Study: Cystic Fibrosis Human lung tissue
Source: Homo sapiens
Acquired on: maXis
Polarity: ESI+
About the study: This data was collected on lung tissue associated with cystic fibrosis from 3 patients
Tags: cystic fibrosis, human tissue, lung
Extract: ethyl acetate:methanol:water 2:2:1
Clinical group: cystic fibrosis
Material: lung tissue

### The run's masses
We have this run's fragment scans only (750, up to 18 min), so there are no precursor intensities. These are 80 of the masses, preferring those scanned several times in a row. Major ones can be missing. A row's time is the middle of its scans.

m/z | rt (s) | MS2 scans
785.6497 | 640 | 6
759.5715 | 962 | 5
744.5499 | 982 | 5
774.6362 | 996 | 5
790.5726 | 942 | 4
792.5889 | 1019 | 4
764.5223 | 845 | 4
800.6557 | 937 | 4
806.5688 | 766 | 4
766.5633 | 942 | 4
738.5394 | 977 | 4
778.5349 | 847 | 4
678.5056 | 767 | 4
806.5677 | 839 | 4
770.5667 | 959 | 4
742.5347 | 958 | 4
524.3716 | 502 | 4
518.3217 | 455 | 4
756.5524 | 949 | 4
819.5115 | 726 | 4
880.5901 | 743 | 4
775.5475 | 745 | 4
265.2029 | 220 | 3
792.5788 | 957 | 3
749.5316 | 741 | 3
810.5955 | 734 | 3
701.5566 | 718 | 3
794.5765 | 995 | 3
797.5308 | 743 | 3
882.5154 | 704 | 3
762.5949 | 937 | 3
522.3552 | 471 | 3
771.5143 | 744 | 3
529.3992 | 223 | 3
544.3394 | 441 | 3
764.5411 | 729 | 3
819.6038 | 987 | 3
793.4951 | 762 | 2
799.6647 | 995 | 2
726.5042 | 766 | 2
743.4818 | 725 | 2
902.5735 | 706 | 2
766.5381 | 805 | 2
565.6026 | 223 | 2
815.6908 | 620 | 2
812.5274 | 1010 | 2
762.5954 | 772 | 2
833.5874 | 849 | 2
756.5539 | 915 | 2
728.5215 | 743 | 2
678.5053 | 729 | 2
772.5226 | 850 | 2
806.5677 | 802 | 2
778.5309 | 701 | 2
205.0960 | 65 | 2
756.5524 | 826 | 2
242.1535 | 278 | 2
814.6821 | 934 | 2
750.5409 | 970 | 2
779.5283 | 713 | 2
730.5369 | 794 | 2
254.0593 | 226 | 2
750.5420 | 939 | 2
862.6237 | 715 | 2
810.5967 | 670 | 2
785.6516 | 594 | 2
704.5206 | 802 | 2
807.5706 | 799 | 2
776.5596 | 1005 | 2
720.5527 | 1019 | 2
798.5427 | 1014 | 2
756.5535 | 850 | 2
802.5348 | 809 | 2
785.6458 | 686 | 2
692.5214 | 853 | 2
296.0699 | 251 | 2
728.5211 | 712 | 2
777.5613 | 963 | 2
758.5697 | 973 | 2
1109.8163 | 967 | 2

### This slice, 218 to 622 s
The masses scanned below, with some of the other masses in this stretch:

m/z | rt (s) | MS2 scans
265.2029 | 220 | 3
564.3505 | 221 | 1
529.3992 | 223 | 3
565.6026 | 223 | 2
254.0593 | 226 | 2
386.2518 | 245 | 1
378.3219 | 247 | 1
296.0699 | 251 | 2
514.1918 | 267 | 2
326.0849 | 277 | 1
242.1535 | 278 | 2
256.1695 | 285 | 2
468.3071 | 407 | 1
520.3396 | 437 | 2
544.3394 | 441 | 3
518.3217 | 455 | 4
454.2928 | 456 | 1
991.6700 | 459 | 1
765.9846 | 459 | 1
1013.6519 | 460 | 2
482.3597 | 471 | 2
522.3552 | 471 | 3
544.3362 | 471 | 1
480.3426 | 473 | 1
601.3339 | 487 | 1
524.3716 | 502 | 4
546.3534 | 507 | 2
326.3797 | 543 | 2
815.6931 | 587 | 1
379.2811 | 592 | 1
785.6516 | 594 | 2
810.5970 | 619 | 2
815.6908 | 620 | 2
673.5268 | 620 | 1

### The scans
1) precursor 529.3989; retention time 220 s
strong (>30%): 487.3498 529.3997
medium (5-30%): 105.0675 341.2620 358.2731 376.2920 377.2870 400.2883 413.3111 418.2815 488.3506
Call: The ion is C32H53N2O4+. This scan alone may not settle the call.

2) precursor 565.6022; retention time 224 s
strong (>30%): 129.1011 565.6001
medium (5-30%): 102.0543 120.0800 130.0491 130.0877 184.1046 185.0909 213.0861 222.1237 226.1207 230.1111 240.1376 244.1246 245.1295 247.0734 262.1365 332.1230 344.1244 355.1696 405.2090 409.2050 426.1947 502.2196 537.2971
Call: Tentative formulas, best first: C37H77N2O+ 0.10. Fragments with one fitting formula: 102.0543 C4H8NO2+.

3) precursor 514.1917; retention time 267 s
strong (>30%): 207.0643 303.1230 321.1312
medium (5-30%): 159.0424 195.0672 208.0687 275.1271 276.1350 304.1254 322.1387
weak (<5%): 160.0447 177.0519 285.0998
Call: Likely mycophenolic acid acyl glucuronide, COc1c(C)c2c(c(O)c1CC=C(C)CCC(=O)OC1OC(C(=O)O)C(O)C(O)C1O)C(=O)OC2 or a close isomer (C23H28O12, [M+NH4]+). Class: Organooxygen compounds.
Fragment ions: 322.1387 = C17H22O6+•; 321.1312 = C17H21O6+; 303.1230 = C17H19O5+; 275.1271 = C16H19O4+; 207.0643 = C11H11O4+

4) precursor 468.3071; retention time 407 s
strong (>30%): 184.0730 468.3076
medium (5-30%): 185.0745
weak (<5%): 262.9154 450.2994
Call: The ion is C22H47NO7P+. Class: Glycerophospholipids.
Fragment ions: 468.3076 = C22H47NO7P+ precursor; 450.2994 = C22H45NO6P+ (loss of H2O)

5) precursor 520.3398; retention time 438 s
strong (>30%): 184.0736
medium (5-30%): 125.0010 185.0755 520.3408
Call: C26H51NO7P+; most likely C26H50NO7P as [M+H]+. No structure assigned. Class: Glycerophospholipids.

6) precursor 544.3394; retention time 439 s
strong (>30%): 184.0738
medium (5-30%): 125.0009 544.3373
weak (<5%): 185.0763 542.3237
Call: A weak lead: LPC 20:4, C28H50NO7P, [M+H]+.

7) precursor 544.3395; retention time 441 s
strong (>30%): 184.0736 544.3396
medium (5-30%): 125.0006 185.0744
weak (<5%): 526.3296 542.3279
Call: A weak lead: LPC 20:4, C28H50NO7P, [M+H]+.

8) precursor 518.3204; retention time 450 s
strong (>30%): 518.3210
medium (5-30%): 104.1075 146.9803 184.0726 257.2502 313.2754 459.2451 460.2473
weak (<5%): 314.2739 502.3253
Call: A weak lead: LPC 16:0, C24H50NO7P, [M+Na]+.
Fragment ions: 518.3210 = C24H50NNaO7P+ precursor; 459.2451 = C21H41NaO7P+ (loss of C3H9N); 313.2754 = C19H37O3+; 104.1075 = C5H14NO+

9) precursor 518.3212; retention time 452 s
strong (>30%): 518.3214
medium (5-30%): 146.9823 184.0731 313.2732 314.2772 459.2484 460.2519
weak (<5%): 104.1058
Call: A weak lead: LPC 16:0, C24H50NO7P, [M+Na]+.
Fragment ions: 518.3214 = C24H50NNaO7P+ precursor; 459.2484 = C21H41NaO7P+ (loss of C3H9N); 313.2732 = C19H37O3+; 104.1058 = C5H14NO+

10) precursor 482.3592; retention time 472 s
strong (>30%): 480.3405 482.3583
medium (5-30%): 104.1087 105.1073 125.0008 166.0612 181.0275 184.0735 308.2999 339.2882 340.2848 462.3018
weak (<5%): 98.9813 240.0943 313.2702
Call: The ion is C24H53NO6P+. This scan alone may not settle the call.

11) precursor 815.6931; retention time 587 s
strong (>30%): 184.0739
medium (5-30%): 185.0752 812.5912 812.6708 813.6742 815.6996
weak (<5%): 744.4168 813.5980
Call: A weak lead: SM 42:2;O2, C47H93N2O6P, [M+H]+. The selected precursor is its M+2 isotope peak.

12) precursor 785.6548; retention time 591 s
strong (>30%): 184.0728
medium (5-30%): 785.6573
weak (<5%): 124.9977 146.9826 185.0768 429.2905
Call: [M+H]+ of SM 40:2;O2, C45H89N2O6P.

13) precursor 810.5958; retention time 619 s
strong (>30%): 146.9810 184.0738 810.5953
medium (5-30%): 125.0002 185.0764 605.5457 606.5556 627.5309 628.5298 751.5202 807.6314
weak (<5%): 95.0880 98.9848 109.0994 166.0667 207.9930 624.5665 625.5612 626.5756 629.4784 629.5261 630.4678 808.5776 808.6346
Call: C46H85NO8P+; most likely C46H84NO8P as [M+H]+. No structure assigned. This scan alone may not settle the call.
Fragment ions: 810.5953 = C46H85NO8P+ precursor; 628.5298 = C40H70NO4+; 606.5556 = C35H77NO4P+

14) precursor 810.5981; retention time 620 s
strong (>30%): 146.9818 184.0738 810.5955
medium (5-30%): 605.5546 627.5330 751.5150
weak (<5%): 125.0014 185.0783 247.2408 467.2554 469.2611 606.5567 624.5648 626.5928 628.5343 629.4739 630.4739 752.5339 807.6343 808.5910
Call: C46H85NO8P+; most likely C46H84NO8P as [M+H]+. No structure assigned. Class: Glycerophospholipids. This scan alone may not settle the call.
Fragment ions: 627.5330 = C41H71O4+; 467.2554 = C25H40O6P+

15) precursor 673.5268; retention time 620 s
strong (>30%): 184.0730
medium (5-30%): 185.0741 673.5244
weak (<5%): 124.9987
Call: C37H74N2O6P+; most likely C37H73N2O6P as [M+H]+. No structure assigned. Class: Sphingolipids.

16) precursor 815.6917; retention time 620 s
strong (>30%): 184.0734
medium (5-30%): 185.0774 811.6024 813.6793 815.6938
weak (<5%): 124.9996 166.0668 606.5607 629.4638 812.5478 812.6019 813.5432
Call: A weak lead: SM 42:2;O2, C47H93N2O6P, [M+H]+. The selected precursor is its M+2 isotope peak.

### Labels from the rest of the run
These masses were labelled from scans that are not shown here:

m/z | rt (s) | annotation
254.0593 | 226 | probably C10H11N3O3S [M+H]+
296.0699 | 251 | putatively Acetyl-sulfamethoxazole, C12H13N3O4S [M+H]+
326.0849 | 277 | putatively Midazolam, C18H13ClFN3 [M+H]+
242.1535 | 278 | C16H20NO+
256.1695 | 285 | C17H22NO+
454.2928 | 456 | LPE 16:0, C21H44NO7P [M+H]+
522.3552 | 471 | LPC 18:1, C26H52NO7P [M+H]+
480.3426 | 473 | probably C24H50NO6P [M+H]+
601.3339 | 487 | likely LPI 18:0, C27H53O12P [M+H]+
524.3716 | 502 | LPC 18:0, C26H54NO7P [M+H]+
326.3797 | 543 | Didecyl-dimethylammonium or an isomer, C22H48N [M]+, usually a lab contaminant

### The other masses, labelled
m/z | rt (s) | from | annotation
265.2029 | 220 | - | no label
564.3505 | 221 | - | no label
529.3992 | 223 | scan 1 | probably C32H53N2O4+
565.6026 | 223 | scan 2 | no label
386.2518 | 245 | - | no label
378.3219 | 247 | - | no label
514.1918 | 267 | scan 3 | likely mycophenolic acid acyl glucuronide or an isomer, C23H28O12 [M+NH4]+
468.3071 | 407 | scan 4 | C22H47NO7P+
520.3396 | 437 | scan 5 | probably C26H50NO7P [M+H]+
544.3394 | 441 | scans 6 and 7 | tentatively LPC 20:4, C28H50NO7P [M+H]+
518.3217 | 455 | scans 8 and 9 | tentatively LPC 16:0, C24H50NO7P [M+Na]+
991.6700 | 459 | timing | probably [2M+H]+ of the molecule that gives 518.3217 (tentatively LPC 16:0)
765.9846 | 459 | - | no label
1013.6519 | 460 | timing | probably [2M+Na]+ of the molecule that gives 518.3217 (tentatively LPC 16:0)
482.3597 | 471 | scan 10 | probably C24H53NO6P+
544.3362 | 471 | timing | probably [M+Na]+ of the molecule that gives 522.3552 (LPC 18:1)
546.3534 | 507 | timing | probably [M+Na]+ of the molecule that gives 524.3716 (LPC 18:0)
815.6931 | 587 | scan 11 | perhaps an isotope peak of C47H94N2O6P+
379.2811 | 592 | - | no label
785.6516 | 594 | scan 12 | SM 40:2;O2, C45H89N2O6P [M+H]+
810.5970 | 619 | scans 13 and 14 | probably C46H84NO8P [M+H]+
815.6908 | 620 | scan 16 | perhaps an isotope peak of C47H94N2O6P+
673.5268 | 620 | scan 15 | probably C37H73N2O6P [M+H]+

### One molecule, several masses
- At 455 s, 3 masses probably come from one molecule, tentatively LPC 16:0 (C24H50NO7P): 518.3217 [M+Na]+, 991.6700 [2M+H]+ and 1013.6519 [2M+Na]+.
- At 471 s, 2 masses probably come from one molecule, LPC 18:1 (C26H52NO7P): 522.3552 [M+H]+ and 544.3362 [M+Na]+.
- At 502 s, 2 masses probably come from one molecule, LPC 18:0 (C26H54NO7P): 524.3716 [M+H]+ and 546.3534 [M+Na]+.